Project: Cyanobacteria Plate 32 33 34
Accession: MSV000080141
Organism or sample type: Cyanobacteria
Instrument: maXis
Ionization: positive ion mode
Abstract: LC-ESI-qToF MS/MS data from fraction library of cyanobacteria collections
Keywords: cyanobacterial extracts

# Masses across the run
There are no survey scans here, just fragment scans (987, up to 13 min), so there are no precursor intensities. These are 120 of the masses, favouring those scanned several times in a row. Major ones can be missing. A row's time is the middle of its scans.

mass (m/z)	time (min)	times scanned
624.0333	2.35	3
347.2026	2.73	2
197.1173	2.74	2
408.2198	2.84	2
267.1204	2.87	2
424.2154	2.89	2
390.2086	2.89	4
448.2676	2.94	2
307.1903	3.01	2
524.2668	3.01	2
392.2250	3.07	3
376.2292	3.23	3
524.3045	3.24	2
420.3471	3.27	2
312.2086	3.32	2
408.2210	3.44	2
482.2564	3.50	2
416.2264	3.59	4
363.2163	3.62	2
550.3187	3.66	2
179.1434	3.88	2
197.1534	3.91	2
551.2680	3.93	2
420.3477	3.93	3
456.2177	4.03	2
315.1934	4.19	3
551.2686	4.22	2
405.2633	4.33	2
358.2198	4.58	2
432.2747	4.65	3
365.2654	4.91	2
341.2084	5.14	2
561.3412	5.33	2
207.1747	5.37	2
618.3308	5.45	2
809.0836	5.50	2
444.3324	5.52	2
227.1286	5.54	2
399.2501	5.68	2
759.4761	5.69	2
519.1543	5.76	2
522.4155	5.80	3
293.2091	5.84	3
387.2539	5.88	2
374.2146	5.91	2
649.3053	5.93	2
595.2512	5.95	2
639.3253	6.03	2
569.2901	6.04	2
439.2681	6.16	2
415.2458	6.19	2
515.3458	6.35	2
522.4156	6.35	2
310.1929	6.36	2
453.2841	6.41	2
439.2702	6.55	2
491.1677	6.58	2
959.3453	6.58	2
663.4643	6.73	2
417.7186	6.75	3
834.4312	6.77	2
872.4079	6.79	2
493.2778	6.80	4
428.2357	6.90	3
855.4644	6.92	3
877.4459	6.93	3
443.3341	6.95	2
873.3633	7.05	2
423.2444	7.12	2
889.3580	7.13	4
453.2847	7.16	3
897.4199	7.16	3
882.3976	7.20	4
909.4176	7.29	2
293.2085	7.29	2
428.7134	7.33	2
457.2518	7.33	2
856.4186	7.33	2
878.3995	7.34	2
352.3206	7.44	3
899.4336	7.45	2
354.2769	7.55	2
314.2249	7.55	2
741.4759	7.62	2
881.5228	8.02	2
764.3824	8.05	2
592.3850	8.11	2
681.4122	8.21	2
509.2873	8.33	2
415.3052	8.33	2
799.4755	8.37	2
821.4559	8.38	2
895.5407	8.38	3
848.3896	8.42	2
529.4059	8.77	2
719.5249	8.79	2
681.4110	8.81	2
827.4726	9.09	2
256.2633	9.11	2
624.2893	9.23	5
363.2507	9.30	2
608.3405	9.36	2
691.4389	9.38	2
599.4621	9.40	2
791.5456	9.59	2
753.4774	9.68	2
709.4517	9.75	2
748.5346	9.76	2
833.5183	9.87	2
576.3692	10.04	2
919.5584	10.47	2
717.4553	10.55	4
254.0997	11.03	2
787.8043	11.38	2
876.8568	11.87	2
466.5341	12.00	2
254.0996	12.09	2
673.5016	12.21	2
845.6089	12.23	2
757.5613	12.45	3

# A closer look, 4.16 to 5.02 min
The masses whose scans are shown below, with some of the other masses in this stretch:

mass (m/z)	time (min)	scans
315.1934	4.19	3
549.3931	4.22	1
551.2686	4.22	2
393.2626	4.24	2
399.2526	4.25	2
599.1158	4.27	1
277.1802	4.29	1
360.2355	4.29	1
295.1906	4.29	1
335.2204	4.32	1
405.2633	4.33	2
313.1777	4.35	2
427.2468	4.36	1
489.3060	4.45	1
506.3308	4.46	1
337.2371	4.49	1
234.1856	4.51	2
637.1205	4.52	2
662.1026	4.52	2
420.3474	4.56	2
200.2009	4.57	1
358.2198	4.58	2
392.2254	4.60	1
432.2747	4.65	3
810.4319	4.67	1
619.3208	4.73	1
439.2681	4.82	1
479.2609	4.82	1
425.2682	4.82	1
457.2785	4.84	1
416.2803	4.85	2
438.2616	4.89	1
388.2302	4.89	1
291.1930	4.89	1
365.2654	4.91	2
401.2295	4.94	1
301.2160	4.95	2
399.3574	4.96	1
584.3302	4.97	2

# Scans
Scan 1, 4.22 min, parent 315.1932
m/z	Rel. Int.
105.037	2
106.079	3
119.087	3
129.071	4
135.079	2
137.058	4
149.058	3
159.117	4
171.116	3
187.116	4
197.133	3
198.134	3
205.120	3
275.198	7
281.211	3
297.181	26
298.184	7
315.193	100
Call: Ion formula probably C18H28NaO3+.
Peak assignments: 135.079: C7H12NaO+ | 137.058: C6H10NaO2+ | 149.058: C7H10NaO2+ | 159.117: C12H15+ | 171.116: C13H15+ | 197.133: C15H17+ | 205.120: C11H18NaO2+ | 297.181: C18H26NaO2+ (loss of H2O) | 315.193: C18H28NaO3+ (precursor)

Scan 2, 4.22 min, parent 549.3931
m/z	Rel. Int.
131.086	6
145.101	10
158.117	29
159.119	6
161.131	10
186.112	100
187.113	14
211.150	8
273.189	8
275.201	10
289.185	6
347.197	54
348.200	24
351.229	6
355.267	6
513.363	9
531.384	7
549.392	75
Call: Fragments with one fitting formula: 145.101 C11H13+, 131.086 C10H11+. Formula: undetermined. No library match.

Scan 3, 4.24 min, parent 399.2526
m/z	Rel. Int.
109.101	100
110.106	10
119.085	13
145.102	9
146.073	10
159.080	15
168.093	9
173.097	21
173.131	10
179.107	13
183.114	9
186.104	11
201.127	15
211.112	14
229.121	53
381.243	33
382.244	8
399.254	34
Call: The ion is C25H35O4+. Class: Prenol lipids.
Peak assignments: 109.101: C8H13+ | 119.085: C9H11+ | 145.102: C11H13+ | 159.080: C11H11O+ | 173.097: C12H13O+ | 173.131: C13H17+ | 179.107: C11H15O2+ | 186.104: C13H14O+• | 201.127: C14H17O+ | 211.112: C15H15O+ | 229.121: C15H17O2+ | 381.243: C25H33O3+ (loss of H2O) | 399.254: C25H35O4+ (precursor)

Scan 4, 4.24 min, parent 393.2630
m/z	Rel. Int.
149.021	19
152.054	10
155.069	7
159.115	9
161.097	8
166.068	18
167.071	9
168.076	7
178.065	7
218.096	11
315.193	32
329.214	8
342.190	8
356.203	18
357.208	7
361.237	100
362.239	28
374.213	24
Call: Ion formula probably C23H37O5+.
Peak assignments: 315.193: C20H27O3+ | 361.237: C22H33O4+ (loss of CH4O)

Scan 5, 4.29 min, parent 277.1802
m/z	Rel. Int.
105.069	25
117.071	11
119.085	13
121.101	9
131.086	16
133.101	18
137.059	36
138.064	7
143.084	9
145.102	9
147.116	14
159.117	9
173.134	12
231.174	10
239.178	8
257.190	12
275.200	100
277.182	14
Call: The ion is C17H25O3+.
Peak assignments: 105.069: C8H9+ | 117.071: C9H9+ | 119.085: C9H11+ | 121.101: C9H13+ | 131.086: C10H11+ | 133.101: C10H13+ | 137.059: C8H9O2+ | 145.102: C11H13+ | 147.116: C11H15+ | 159.117: C12H15+ | 231.174: C16H23O+ (loss of CH2O2) | 277.182: C17H25O3+ (precursor)

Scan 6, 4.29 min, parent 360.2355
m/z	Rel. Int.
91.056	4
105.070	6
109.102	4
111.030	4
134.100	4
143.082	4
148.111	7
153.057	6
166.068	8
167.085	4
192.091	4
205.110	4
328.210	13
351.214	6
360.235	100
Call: Ion formula probably C22H34NOS+.
Structure candidates for C22H33NOS [M+H]+, most likely first: Curacin D, C=CCC(CCC=CC=CCCC=CC1CSC(C2CC2C)=N1)OC, p=0.44 | C=CCC(CCC(C)=CC=CCCC=CC1CSC(C2CC2)=N1)OC, p=0.04 | something else, p=0.52
Peak assignments: 105.070: C8H9+ | 134.100: C6H16NS+ | 153.057: C11H7N+• | 166.068: C9H12NS+ | 167.085: C13H11+ | 328.210: C21H30NS+ (loss of CH4O) | 360.235: C22H34NOS+ (precursor)

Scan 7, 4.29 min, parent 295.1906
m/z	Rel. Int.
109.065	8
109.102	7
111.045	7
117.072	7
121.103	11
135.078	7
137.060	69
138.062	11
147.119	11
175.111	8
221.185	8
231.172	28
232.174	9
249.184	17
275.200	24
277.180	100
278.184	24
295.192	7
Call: C17H27O4+; most likely C17H26O4 as [M+H]+. No structure assigned. A better scan would help confirm this.
Peak assignments: 109.065: C7H9O+ | 111.045: C6H7O2+ | 137.060: C8H9O2+ | 175.111: C12H15O+ | 249.184: C16H25O2+ (loss of CH2O2) | 277.180: C17H25O3+ (loss of H2O) | 295.192: C17H27O4+ (precursor)

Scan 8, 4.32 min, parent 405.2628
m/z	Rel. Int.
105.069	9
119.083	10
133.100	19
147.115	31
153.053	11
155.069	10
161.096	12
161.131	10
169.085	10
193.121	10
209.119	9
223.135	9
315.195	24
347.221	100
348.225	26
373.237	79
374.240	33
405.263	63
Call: Ion formula probably C24H37O5+. A better scan would help confirm this.
Peak assignments: 105.069: C8H9+ | 161.096: C11H13O+ | 169.085: C9H13O3+ | 315.195: C20H27O3+ (loss of C4H10O2) | 347.221: C21H31O4+ (loss of C3H6O) | 373.237: C23H33O4+ (loss of CH4O) | 405.263: C24H37O5+ (precursor)

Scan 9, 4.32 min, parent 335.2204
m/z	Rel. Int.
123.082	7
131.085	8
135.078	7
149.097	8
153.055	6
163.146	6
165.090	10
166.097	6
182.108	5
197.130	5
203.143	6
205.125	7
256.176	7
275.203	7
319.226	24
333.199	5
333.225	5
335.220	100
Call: Ion formula probably C18H32NaO4+. A better scan would help confirm this.

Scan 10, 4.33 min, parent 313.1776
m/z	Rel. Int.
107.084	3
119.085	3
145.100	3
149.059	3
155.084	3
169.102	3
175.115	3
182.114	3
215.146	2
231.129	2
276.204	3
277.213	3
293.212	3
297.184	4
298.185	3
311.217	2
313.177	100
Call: Ion formula probably C18H26NaO3+.

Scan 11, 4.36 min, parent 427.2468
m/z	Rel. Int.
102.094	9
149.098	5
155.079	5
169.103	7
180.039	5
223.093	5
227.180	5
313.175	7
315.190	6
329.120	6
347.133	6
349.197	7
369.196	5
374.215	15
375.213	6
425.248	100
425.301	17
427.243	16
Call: Ion formula probably C24H36NaO5+. Another ion of the same compound would help confirm this. Much of the strong signal is not assigned to this ion.

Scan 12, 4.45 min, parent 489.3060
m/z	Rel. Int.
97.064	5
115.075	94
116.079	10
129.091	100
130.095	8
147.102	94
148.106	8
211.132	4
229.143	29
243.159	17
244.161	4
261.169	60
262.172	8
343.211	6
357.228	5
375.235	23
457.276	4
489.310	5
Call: C25H45O9+; most likely C25H44O9 as [M+H]+. No structure assigned.
Peak assignments: 97.064: C6H9O+ | 115.075: C6H11O2+ | 129.091: C7H13O2+ | 147.102: C7H15O3+ | 229.143: C12H21O4+ | 243.159: C13H23O4+ | 261.169: C13H25O5+ | 343.211: C18H31O6+ | 357.228: C19H33O6+ | 489.310: C25H45O9+ (precursor)

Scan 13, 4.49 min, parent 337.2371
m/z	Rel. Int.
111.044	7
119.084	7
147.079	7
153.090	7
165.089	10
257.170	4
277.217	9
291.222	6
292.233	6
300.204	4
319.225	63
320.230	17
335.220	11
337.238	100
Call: The ion is C20H33O4+.
Peak assignments: 111.044: C6H7O2+ | 153.090: C9H13O2+ | 277.217: C18H29O2+ (loss of C2H4O2) | 319.225: C20H31O3+ (loss of H2O) | 337.238: C20H33O4+ (precursor)

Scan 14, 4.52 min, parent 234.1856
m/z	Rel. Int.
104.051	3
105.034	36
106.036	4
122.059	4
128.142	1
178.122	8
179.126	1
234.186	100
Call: Tentatively N,N-dibutylbenzamide, CCCCN(CCCC)C(=O)c1ccccc1 (C15H23NO, [M+H]+). Class: Benzene and substituted derivatives.
Structure candidates for C15H23NO [M+H]+, most likely first: N,N-dibutylbenzamide, CCCCN(CCCC)C(=O)c1ccccc1, p=0.51 | something else, p=0.49
Peak assignments: 105.034: C7H5O+ | 122.059: C7H8NO+ | 178.122: C11H16NO+ (loss of C4H8) | 234.186: C15H24NO+ (precursor)

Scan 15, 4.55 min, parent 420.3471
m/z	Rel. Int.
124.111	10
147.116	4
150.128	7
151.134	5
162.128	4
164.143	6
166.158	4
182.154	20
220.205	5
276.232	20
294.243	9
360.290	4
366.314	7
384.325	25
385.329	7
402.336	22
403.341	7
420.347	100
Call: C26H46NO3+; most likely C26H45NO3 as [M+H]+. No structure assigned.
Peak assignments: 124.111: C8H14N+ | 147.116: C11H15+ | 150.128: C10H16N+ | 162.128: C11H16N+ | 164.143: C11H18N+ | 166.158: C11H20N+ | 182.154: C11H20NO+ | 220.205: C15H26N+ | 276.232: C18H30NO+ | 294.243: C18H32NO2+ | 360.290: C23H38NO2+ (loss of C3H8O) | 366.314: C26H40N+ (loss of 3 H2O) | 384.325: C26H42NO+ (loss of 2 H2O) | 402.336: C26H44NO2+ (loss of H2O) | 420.347: C26H46NO3+ (precursor)

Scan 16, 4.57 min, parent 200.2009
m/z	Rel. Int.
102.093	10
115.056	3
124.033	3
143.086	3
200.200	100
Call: The ion is C12H26NO+.

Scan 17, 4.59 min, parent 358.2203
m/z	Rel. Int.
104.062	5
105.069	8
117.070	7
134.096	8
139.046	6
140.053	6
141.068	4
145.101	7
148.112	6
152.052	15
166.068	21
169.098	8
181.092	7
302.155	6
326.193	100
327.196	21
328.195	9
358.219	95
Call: Losses from the precursor: CH4O to 326.193. Fragments with one fitting formula: 148.112 C10H14N+, 145.101 C11H13+, 134.096 C9H12N+, 117.070 C9H9+, 105.069 C8H9+. Candidate ion formulas, none certain: C22H32NOS+ 0.26. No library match.

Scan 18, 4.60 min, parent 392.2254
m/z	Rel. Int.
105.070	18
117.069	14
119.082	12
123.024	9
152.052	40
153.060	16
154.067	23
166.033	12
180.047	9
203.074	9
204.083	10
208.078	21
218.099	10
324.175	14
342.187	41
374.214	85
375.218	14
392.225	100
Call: The ion is C22H34NO3S+.
Peak assignments: 105.070: C8H9+ | 117.069: C9H9+ | 152.052: C8H10NS+ | 153.060: C8H11NS+• | 154.067: C8H12NS+ | 166.033: C8H8NOS+ | 180.047: C9H10NOS+ | 203.074: C9H15O3S+ | 204.083: C12H14NS+ | 208.078: C11H14NOS+ | 218.099: C13H16NS+ | 324.175: C18H28O3S+• | 342.187: C21H28NOS+ | 374.214: C22H32NO2S+ (loss of H2O) | 392.225: C22H34NO3S+ (precursor)

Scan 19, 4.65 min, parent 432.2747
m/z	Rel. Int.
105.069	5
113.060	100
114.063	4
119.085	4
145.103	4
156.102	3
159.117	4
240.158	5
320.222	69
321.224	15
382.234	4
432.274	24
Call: Ion formula probably C25H38NO5+.
Peak assignments: 105.069: C8H9+ | 113.060: C6H9O2+ | 119.085: C9H11+ | 240.158: C13H22NO3+ | 320.222: C19H30NO3+ | 432.274: C25H38NO5+ (precursor)

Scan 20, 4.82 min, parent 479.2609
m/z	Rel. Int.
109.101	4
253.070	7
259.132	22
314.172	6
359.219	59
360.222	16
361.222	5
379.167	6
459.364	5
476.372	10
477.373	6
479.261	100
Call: Ion formula probably C24H40NaO8+. A better scan would help confirm this.
Peak assignments: 109.101: C8H13+ | 253.070: C12H13O6+ | 314.172: C16H26O6+• | 359.219: C20H32NaO4+ | 479.261: C24H40NaO8+ (precursor)

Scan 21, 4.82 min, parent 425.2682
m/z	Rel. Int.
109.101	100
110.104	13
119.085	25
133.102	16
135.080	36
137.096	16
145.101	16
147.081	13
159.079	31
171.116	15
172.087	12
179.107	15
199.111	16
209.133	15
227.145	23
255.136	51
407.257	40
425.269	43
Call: Precursor ion composition C27H37O4+; no structure assigned.
Peak assignments: 109.101: C8H13+ | 119.085: C9H11+ | 133.102: C10H13+ | 135.080: C9H11O+ | 137.096: C9H13O+ | 145.101: C11H13+ | 147.081: C10H11O+ | 159.079: C11H11O+ | 171.116: C13H15+ | 172.087: C12H12O+• | 179.107: C11H15O2+ | 199.111: C14H15O+ | 209.133: C16H17+ | 255.136: C17H19O2+ | 407.257: C27H35O3+ (loss of H2O) | 425.269: C27H37O4+ (precursor)

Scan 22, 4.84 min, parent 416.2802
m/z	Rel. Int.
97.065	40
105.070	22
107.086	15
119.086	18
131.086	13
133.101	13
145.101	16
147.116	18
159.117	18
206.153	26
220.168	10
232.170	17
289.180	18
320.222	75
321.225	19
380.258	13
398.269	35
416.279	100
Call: C25H38NO4+; most likely C25H37NO4 as [M+H]+. No structure assigned.
Structure candidates, most likely first: CC(C=CC1CC(C)=CC(=O)O1)=CCC1OC(C)C(NC(=O)C=CC(C)C)CC1C as [M+H]+, p=0.32 | CC(C=CC1OC(C)CC2(CO2)C1O)=CCC1CCC(NC(=O)C=CC(C)C)C(C)O1 as [M+H-H2O]+, p=0.06 | CC(C=CC1CC2(CCO1)OC2C)=CCC1OC(C)C(NC(=O)C=CC(C)O)CC1C as [M+H-H2O]+, p=0.03 | something else, p=0.59
Peak assignments: 97.065: C6H9O+ | 105.070: C8H9+ | 107.086: C8H11+ | 119.086: C9H11+ | 131.086: C10H11+ | 133.101: C10H13+ | 145.101: C11H13+ | 147.116: C11H15+ | 159.117: C12H15+ | 206.153: C13H20NO+ | 220.168: C14H22NO+ | 232.170: C15H22NO+ | 289.180: C18H25O3+ | 320.222: C19H30NO3+ (loss of C6H8O) | 380.258: C25H34NO2+ (loss of 2 H2O) | 398.269: C25H36NO3+ (loss of H2O) | 416.279: C25H38NO4+ (precursor)

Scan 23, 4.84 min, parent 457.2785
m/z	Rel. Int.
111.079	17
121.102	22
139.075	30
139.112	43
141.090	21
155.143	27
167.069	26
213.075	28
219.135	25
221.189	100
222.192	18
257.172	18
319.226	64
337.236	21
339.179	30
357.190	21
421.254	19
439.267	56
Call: Ion formula probably C24H41O8+. Another ion of the same compound would help confirm this.
Peak assignments: 121.102: C9H13+ | 139.075: C8H11O2+ | 139.112: C9H15O+ | 141.090: C8H13O2+ | 155.143: C10H19O+ | 167.069: C9H11O3+ | 213.075: C10H13O5+ | 221.189: C15H25O+ | 319.226: C20H31O3+ | 337.236: C20H33O4+ | 339.179: C18H27O6+ | 357.190: C18H29O7+ | 439.267: C24H39O7+ (loss of H2O)

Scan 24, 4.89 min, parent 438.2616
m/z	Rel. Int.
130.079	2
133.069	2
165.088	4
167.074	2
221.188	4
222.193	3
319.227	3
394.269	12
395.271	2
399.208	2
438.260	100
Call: Elutes with scan 22, and together they fit one molecule, C25H37NO4, as [M+H]+ there and [M+Na]+ here. The ion is then C25H37NNaO4+.
Peak assignments: 165.088: C8H14NaO2+ | 167.074: C12H9N+• | 221.188: C13H26NaO+ | 319.227: C20H31O3+ | 394.269: C24H37NNaO2+ (loss of CO2) | 438.260: C25H37NNaO4+ (precursor)

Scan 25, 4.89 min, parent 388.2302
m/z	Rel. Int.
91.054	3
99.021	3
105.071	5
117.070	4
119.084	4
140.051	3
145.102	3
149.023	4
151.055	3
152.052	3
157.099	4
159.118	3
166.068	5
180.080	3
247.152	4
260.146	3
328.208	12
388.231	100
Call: Losses from the precursor: C2H4O2 to 328.208. Fragments with one fitting formula: 159.118 C12H15+, 145.102 C11H13+, 117.070 C9H9+, 105.071 C8H9+, 91.054 C7H7+. Possible markers: 91.054 (benzyl or tropylium). Formula: undetermined. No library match.

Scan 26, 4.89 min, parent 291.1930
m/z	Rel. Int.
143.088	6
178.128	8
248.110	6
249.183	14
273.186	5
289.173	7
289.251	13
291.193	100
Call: Ion formula probably C16H28NaO3+. Another ion of the same compound would help confirm this.

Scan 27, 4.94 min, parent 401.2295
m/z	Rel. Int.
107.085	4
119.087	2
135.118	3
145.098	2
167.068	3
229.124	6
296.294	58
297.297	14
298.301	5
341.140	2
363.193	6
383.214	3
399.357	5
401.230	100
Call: Ion formula probably C22H34NaO5+. Another ion of the same compound would help confirm this.

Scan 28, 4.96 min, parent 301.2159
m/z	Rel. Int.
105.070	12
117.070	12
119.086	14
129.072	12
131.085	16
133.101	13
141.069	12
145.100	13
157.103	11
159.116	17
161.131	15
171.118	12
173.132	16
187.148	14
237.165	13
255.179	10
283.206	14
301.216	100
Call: The ion is C20H29O2+.
Peak assignments: 105.070: C8H9+ | 117.070: C9H9+ | 119.086: C9H11+ | 131.085: C10H11+ | 133.101: C10H13+ | 141.069: C11H9+ | 159.116: C12H15+ | 173.132: C13H17+ | 187.148: C14H19+ | 237.165: C18H21+ | 283.206: C20H27O+ (loss of H2O) | 301.216: C20H29O2+ (precursor)

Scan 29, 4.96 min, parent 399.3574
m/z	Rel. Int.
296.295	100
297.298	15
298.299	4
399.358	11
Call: Likely pendecamaine, CCCCCCCCCCCCCCCC(=O)NCCC[N+](C)(C)CC(=O)[O-] or a close isomer (C23H46N2O3, [M+H]+). Class: Carboxylic acids and derivatives.
Peak assignments: 296.295: C19H38NO+ | 399.358: C23H47N2O3+ (precursor)

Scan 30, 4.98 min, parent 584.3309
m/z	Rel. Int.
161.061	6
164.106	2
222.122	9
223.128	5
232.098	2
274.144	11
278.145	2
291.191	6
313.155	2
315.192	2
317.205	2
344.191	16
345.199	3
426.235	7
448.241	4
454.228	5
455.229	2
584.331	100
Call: Ion formula probably C30H47N3NaO7+.
Peak assignments: 222.122: C9H17N3NaO2+ | 223.128: C8H19N2O5+ | 232.098: C13H14NO3+ | 274.144: C16H20NO3+ | 345.199: C14H30N2NaO6+ | 426.235: C22H33N3NaO4+ | 448.241: C21H35N3NaO6+ | 454.228: C23H33N3NaO5+ | 584.331: C30H47N3NaO7+ (precursor)

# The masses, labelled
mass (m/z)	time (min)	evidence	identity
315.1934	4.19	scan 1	tentatively C18H28NaO3+
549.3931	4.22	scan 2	unlabelled
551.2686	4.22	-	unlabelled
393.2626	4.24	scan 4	tentatively C23H37O5+
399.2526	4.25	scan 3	C25H35O4+
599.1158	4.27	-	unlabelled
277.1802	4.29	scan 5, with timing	probably [M+H-H2O]+ of the molecule that gives 295.1906 (C17H26O4)
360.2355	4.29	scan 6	tentatively C22H34NOS+
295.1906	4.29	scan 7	probably C17H26O4 [M+H]+
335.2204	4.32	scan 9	tentatively C18H32NaO4+
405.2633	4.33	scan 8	tentatively C24H37O5+
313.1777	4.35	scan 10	tentatively C18H26NaO3+
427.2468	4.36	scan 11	tentatively C24H36NaO5+ (the spectrum may be mixed)
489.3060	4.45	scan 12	probably C25H44O9 [M+H]+
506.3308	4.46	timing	probably [M+NH4]+ of the molecule that gives 489.3060 (C25H44O9)
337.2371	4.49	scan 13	C20H33O4+
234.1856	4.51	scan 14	tentatively N,N-dibutylbenzamide, C15H23NO [M+H]+, usually a lab contaminant
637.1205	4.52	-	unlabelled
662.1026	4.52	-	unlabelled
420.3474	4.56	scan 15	probably C26H45NO3 [M+H]+
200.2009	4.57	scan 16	probably C12H26NO+
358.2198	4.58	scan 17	unlabelled
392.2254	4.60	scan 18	C22H34NO3S+
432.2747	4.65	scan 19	tentatively C25H38NO5+
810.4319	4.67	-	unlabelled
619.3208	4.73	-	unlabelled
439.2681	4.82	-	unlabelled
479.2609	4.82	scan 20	tentatively C24H40NaO8+
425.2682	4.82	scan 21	C27H37O4+
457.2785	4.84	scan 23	tentatively C24H41O8+
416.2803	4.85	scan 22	probably C25H37NO4 [M+H]+
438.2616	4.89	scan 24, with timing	probably [M+Na]+ of the molecule that gives 416.2803 (C25H37NO4)
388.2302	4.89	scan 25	unlabelled
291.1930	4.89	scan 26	tentatively C16H28NaO3+
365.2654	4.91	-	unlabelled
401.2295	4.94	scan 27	tentatively C22H34NaO5+
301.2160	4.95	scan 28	C20H29O2+
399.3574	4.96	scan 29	likely pendecamaine or an isomer, C23H46N2O3 [M+H]+, usually a lab contaminant
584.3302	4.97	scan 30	tentatively C30H47N3NaO7+

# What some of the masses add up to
- At 4.29 min, 2 masses probably come from one molecule, C17H26O4: 295.1906 [M+H]+ and 277.1802 [M+H-H2O]+.
- At 4.45 min, 2 masses probably come from one molecule, C25H44O9: 489.3060 [M+H]+ and 506.3308 [M+NH4]+.
- At 4.85 min, 2 masses probably come from one molecule, C25H37NO4: 416.2803 [M+H]+ and 438.2616 [M+Na]+.